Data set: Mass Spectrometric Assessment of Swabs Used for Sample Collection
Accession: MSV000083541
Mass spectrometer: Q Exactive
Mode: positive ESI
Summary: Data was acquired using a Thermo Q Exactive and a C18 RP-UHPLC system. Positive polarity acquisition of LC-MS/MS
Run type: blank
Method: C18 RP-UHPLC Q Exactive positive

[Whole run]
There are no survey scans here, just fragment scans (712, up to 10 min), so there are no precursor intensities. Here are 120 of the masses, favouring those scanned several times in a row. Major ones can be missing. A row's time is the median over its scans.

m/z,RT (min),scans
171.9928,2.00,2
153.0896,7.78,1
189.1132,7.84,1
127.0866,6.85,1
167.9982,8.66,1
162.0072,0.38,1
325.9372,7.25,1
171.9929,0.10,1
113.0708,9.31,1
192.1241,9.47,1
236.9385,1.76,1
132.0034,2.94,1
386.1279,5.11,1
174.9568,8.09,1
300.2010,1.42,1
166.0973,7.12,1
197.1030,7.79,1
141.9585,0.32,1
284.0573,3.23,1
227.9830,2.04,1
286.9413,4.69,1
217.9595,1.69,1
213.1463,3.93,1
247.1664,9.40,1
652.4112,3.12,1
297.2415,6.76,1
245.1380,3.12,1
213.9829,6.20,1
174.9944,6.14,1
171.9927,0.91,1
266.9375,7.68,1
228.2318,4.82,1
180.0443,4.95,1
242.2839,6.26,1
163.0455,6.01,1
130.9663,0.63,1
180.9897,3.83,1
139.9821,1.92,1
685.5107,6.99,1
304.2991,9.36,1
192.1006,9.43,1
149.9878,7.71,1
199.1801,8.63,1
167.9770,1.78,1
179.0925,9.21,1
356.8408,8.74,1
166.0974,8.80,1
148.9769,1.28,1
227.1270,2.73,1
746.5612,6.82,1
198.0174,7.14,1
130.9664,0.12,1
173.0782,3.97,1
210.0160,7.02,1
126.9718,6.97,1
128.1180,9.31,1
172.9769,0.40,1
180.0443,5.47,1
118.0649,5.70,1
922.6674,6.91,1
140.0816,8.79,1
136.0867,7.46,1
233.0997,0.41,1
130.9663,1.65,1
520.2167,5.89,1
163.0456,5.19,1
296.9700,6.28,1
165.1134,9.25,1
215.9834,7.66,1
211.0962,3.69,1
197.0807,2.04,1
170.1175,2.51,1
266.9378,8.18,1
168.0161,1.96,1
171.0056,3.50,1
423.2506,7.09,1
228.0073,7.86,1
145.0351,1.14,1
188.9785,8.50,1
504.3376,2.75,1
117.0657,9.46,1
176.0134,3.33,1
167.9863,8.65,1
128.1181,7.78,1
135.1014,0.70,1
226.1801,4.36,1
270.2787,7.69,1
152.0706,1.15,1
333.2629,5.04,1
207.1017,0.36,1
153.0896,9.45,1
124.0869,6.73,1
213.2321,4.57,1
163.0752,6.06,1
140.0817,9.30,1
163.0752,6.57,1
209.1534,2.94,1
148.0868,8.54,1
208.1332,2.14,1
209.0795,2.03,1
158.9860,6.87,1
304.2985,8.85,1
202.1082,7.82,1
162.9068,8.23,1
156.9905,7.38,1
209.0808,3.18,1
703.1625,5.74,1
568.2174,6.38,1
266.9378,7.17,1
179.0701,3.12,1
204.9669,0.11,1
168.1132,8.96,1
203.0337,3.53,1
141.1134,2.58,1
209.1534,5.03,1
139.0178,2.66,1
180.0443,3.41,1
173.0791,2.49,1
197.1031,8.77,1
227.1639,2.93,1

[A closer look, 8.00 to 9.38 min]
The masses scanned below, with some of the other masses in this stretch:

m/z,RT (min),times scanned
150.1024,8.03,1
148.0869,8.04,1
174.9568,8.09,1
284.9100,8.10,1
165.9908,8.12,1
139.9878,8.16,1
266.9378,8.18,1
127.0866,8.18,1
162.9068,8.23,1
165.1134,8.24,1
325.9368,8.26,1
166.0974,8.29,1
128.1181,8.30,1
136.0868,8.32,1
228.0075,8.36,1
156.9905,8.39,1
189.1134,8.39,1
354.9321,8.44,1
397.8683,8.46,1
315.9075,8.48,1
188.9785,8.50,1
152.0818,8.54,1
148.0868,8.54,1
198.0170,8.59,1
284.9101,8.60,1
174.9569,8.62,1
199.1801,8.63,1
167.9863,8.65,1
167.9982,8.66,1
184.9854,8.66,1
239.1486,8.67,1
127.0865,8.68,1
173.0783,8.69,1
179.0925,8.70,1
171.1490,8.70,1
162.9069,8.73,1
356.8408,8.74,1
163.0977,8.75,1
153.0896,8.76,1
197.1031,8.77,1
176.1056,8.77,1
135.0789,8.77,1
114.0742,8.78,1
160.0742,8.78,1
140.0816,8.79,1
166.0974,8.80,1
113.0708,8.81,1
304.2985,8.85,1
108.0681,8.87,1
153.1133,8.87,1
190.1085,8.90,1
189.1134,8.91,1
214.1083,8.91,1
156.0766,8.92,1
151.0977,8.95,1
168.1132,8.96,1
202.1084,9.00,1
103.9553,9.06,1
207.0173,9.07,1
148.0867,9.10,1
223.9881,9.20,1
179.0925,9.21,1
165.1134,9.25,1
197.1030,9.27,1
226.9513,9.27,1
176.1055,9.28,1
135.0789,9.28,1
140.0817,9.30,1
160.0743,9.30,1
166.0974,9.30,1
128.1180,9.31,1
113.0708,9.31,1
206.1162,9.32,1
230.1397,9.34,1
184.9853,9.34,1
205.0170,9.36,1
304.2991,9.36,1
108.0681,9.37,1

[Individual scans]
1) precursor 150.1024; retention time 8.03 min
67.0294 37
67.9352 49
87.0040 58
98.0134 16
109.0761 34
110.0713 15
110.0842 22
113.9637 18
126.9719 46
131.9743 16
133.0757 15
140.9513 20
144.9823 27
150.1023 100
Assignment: Best ion formula, uncertain: C8H12N3+. This ion alone may not settle the call.

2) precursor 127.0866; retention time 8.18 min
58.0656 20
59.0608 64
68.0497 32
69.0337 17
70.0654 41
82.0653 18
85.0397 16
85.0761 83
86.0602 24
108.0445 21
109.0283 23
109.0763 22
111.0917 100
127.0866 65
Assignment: C6H11N2O+; most likely C6H10N2O as [M+H]+. No structure assigned. (p = 0.81).
Peak formulas, by exact mass: m/z 127.0866 C6H11N2O+ precursor; m/z 109.0763 C6H9N2+ (loss of H2O); m/z 86.0602 C4H8NO+ (loss of C2H3N); m/z 85.0761 C4H9N2+ (loss of C2H2O); m/z 85.0397 C3H5N2O+ (loss of C3H6); m/z 82.0653 C5H8N+ (loss of CH3NO); m/z 70.0654 C4H8N+ (loss of C2H3NO); m/z 69.0337 C4H5O+ (loss of C2H6N2); m/z 68.0497 C4H6N+ (loss of C2H5NO); m/z 59.0608 C2H7N2+ (loss of C4H4O); m/z 58.0656 C3H8N+ (loss of C3H3NO)

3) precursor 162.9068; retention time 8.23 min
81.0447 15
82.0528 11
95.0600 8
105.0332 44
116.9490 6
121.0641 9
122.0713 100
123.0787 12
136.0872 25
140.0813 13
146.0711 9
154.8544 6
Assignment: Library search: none. No formula scored well.

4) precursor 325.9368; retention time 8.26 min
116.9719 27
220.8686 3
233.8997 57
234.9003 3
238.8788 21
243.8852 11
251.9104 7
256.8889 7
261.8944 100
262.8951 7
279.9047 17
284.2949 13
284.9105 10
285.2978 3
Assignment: Likely inorganic or metal-containing ion. (p = 0.80)

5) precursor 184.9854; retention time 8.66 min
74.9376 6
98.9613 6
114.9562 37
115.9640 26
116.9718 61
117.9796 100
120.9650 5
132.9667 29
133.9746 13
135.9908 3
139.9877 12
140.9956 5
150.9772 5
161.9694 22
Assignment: Likely inorganic or metal-containing ion. (p = 0.80)

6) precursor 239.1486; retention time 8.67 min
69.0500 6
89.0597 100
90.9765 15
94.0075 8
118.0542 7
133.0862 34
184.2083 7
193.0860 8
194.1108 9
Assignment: Tentatively pentaethylene glycol, OCCOCCOCCOCCOCCO (C10H22O6, [M+H]+). A better scan would help confirm this. (p = 0.63).
Structure candidates for C10H22O6 [M+H]+, most likely first: pentaethylene glycol, OCCOCCOCCOCCOCCO 63%; not listed 37%
Peak formulas, by exact mass: m/z 133.0862 C6H13O3+; m/z 89.0597 C4H9O2+

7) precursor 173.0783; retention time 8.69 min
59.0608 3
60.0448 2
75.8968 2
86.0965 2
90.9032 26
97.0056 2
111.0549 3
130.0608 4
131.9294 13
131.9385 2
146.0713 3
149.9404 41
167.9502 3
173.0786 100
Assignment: Likely inorganic or metal-containing ion. A better scan would help confirm this. (p = 0.78)

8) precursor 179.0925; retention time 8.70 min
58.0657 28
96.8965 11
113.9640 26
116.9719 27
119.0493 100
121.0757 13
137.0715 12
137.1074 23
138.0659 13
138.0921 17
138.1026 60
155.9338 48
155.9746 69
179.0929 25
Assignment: The ion is C8H11N4O+. A better scan would help confirm this.

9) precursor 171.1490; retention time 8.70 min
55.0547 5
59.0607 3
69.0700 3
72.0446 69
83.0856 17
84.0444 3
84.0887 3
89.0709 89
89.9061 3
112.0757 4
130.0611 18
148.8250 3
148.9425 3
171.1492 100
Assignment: C9H19N2O+; most likely C9H18N2O as [M+H]+. No structure assigned. (p = 0.88).
Structure candidates for C9H18N2O [M+H]+, most likely first: 3-Cyclohexyl-1,1-dimethylurea, CN(C)C(=O)NC1CCCCC1 27%; not listed 73%
Peak formulas, by exact mass: m/z 171.1492 C9H19N2O+ precursor; m/z 112.0757 C6H10NO+ (loss of C3H9N); m/z 89.0709 C3H9N2O+ (loss of C6H10); m/z 83.0856 C6H11+ (loss of C3H8N2O); m/z 72.0446 C3H6NO+ (loss of C6H13N); m/z 55.0547 C4H7+

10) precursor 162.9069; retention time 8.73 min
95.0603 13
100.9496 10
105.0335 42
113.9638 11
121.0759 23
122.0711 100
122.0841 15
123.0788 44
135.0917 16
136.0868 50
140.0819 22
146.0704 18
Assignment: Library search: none. No formula scored well.

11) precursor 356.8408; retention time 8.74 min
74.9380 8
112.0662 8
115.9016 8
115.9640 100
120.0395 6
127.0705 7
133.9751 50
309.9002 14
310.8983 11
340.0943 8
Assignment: Likely inorganic or metal-containing ion. (p = 0.80)

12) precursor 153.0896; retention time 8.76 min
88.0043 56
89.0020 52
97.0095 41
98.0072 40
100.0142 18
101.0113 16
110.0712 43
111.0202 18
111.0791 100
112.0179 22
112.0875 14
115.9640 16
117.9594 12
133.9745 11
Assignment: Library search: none. No formula scored well. Losses from the precursor: C2H2O to 111.0791.

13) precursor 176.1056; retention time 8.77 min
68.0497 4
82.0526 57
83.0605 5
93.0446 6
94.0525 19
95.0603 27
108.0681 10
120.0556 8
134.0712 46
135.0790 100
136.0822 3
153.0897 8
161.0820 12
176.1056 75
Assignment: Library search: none. No formula scored well.

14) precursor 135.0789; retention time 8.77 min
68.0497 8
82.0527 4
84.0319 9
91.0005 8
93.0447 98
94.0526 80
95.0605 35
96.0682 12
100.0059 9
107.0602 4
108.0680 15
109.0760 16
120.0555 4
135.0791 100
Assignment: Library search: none. No formula scored well. Losses from the precursor: HCN to 108.0680.

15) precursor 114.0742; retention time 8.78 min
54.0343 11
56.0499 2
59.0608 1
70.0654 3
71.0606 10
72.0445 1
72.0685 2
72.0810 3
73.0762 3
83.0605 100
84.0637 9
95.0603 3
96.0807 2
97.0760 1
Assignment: The ion is C5H9N2O+. The selected precursor is its M+1 isotope peak. (p = 0.98)

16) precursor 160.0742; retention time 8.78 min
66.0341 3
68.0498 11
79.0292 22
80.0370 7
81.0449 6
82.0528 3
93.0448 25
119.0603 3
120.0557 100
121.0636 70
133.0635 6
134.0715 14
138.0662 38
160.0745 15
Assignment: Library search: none. No formula scored well.

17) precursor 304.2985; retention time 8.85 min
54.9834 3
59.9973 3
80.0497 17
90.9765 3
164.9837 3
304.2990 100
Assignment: Best ion formula, uncertain: C21H38N+. (p = 0.54).
Structure candidates for C21H38N [M]+, most likely first: Cetylpyridinium, CCCCCCCCCCCCCCCC[n+]1ccccc1 37%; not listed 63%
Peak formulas, by exact mass: m/z 304.2990 C21H38N+ precursor; m/z 80.0497 C5H6N+

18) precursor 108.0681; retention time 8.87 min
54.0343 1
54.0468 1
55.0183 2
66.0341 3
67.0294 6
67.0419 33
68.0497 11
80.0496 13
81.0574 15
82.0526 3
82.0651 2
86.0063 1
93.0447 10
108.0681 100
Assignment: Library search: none. No formula scored well. Losses from the precursor: HCN to 81.0574.

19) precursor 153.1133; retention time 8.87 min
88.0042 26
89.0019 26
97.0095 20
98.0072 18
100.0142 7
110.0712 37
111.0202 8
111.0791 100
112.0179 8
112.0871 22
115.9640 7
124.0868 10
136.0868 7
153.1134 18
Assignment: Best ion formula, uncertain: C7H13N4+. (p = 0.89).
Peak formulas, by exact mass: m/z 153.1134 C7H13N4+ precursor; m/z 136.0868 C7H10N3+ (loss of NH3); m/z 124.0868 C6H10N3+ (loss of CH3N); m/z 112.0871 C5H10N3+ (loss of C2H3N); m/z 110.0712 C5H8N3+ (loss of C2H5N)

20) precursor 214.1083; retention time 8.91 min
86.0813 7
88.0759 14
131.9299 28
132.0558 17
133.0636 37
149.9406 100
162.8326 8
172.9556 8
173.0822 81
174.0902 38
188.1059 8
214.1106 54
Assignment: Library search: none. No formula scored well.

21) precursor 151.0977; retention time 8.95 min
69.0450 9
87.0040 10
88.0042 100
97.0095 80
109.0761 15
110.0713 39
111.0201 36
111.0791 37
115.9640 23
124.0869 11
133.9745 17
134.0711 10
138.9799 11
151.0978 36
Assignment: The ion is C7H11N4+. Possibly formed in the source. Much of the strong signal is not assigned to this ion.

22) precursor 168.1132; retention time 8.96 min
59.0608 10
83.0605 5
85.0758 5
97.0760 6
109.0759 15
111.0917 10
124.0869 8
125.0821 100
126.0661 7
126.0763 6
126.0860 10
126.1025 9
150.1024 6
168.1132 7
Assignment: The ion is C8H14N3O+.

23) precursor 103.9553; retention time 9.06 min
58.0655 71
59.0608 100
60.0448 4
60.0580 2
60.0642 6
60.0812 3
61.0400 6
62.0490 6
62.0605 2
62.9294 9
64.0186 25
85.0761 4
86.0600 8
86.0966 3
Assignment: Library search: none. No formula scored well.

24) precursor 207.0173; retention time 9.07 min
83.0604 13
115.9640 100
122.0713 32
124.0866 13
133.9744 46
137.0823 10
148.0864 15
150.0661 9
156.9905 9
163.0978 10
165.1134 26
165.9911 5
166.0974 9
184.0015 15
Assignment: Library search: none. No formula scored well.

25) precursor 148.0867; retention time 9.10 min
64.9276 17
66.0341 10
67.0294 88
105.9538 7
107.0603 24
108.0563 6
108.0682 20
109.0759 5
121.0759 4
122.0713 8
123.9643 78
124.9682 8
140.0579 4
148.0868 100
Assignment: Best ion formula, uncertain: C8H10N3+. (p = 0.60).
Peak formulas, by exact mass: m/z 148.0868 C8H10N3+ precursor; m/z 122.0713 C6H8N3+ (loss of C2H2); m/z 121.0759 C7H9N2+ (loss of HCN); m/z 109.0759 C6H9N2+ (loss of C2HN); m/z 108.0682 C6H8N2+•; m/z 108.0563 C5H6N3+ (loss of C3H4); m/z 107.0603 C6H7N2+ (loss of C2H3N); m/z 67.0294 C3H3N2+ (loss of C5H7N); m/z 66.0341 C4H4N+ (loss of C4H6N2)

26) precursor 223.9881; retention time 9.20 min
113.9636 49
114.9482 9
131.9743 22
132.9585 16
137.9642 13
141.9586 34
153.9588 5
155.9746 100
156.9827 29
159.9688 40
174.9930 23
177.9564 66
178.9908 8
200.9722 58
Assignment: Likely inorganic or metal-containing ion. (p = 0.80)

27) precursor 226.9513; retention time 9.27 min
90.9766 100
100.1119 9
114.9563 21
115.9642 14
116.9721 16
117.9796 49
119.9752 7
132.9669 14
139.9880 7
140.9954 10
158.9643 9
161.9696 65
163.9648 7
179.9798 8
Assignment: Likely salt cluster ion. (p = 0.80)

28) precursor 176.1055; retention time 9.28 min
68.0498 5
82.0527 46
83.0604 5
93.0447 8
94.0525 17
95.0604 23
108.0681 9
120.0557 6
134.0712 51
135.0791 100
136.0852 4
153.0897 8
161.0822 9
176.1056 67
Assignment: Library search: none. No formula scored well.

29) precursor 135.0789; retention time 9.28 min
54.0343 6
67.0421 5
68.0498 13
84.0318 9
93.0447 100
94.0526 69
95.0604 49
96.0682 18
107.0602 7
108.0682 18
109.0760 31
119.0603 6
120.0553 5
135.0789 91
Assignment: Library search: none. No formula scored well. Losses from the precursor: HCN to 108.0682.

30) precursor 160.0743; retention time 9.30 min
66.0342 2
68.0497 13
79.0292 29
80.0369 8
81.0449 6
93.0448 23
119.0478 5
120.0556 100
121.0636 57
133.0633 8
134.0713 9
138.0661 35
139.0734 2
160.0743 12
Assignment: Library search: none. No formula scored well.

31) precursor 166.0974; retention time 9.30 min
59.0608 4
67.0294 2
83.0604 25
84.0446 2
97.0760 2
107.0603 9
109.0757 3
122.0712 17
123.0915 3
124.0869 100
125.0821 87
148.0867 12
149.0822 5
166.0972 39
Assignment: C8H12N3O+; most likely C8H11N3O as [M+H]+. No structure assigned. (p = 0.88).
Structure candidates for C8H11N3O [M+H]+, most likely first: N-(2,5-dimethylpyrimidin-4-yl)acetamide, CC(=O)Nc1nc(C)ncc1C (in silico) 9%; CC(=O)Nc1cnc(C)nc1C (in silico) 4%; CC(=O)Nc1nc(C)cnc1C (in silico) 4%; not listed 83%
Peak formulas, by exact mass: m/z 166.0972 C8H12N3O+ precursor; m/z 148.0867 C8H10N3+ (loss of H2O); m/z 124.0869 C6H10N3+ (loss of C2H2O); m/z 122.0712 C6H8N3+ (loss of C2H4O); m/z 107.0603 C6H7N2+ (loss of C2H5NO); m/z 83.0604 C4H7N2+ (loss of C4H5NO)

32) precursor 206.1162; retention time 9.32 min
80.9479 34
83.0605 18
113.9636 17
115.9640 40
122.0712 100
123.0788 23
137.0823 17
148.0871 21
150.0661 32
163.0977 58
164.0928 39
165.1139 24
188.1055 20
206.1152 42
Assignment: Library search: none. No formula scored well. Losses from the precursor: H2O to 188.1055.

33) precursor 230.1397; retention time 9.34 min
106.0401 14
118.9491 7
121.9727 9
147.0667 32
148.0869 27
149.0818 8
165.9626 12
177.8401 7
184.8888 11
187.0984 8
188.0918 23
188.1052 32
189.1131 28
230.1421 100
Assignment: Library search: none. No formula scored well. Losses from the precursor: C3H6 to 188.0918.

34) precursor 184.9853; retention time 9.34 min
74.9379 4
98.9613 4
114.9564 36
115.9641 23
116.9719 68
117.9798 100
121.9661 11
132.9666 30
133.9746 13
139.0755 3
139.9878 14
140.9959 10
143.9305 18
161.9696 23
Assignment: Likely inorganic or metal-containing ion. (p = 0.80)

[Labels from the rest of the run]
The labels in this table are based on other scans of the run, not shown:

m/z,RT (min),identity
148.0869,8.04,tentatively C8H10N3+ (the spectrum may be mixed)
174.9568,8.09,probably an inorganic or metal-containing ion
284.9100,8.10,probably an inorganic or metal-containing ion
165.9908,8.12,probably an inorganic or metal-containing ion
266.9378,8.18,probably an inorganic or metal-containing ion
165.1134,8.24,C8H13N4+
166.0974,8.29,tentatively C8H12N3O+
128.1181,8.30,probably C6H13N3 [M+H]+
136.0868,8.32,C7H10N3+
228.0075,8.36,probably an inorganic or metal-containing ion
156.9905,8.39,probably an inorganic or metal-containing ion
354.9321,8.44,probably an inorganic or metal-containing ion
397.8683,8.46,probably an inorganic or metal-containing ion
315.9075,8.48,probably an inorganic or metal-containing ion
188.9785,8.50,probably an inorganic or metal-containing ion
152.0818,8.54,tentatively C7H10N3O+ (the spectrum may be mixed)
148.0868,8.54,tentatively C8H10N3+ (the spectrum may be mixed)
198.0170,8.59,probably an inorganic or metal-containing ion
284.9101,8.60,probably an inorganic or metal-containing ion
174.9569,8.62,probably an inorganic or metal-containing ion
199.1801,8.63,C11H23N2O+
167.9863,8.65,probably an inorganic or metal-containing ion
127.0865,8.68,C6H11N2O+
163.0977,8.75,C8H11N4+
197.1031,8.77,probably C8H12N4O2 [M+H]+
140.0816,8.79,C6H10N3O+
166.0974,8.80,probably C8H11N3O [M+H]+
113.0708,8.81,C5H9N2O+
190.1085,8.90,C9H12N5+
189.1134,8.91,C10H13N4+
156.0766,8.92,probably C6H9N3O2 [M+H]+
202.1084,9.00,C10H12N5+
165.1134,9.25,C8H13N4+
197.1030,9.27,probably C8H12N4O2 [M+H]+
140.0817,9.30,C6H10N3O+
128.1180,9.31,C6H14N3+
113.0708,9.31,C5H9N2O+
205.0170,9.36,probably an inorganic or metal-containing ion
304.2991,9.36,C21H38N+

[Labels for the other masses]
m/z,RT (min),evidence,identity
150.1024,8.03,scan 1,tentatively C8H12N3+
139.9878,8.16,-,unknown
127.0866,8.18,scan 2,probably C6H10N2O [M+H]+
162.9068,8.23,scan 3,unknown
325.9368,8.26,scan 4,probably an inorganic or metal-containing ion
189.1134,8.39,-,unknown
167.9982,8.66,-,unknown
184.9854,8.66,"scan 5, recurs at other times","probably an inorganic or metal-containing ion (perhaps background, or a peak's tail)"
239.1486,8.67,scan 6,"tentatively pentaethylene glycol, C10H22O6 [M+H]+, usually a lab contaminant"
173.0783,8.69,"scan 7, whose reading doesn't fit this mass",unknown
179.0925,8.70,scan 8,probably C8H11N4O+
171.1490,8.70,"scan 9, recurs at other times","probably C9H18N2O [M+H]+ (perhaps background, or a peak's tail)"
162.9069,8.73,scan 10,unknown
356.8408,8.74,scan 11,probably an inorganic or metal-containing ion
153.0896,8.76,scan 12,unknown
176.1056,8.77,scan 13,unknown
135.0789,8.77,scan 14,unknown
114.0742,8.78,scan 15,perhaps an isotope peak of C5H9N2O+
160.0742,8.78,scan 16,unknown
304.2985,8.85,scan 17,tentatively C21H38N+
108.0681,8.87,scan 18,unknown
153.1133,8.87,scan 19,tentatively C7H13N4+
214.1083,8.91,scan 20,unknown
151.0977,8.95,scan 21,probably C7H11N4+ (the spectrum may be mixed)
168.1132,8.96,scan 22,probably C8H14N3O+
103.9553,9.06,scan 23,unknown
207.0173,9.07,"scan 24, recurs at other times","unknown (perhaps background, or a peak's tail)"
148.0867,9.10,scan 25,tentatively C8H10N3+
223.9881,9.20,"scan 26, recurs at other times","probably an inorganic or metal-containing ion (perhaps background, or a peak's tail)"
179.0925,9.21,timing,probably [M+H-H2O]+ of the molecule that gives 197.1030 (C8H12N4O2)
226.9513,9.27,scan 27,probably a salt cluster ion
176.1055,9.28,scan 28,unknown
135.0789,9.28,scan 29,unknown
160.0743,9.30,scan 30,unknown
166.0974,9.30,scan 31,probably C8H11N3O [M+H]+
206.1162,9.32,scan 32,unknown
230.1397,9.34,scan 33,unknown
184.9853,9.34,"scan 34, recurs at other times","probably an inorganic or metal-containing ion (perhaps background, or a peak's tail)"
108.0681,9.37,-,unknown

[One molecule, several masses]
- At 9.27 min, 2 masses probably come from one molecule, C8H12N4O2: 197.1030 [M+H]+ and 179.0925 [M+H-H2O]+.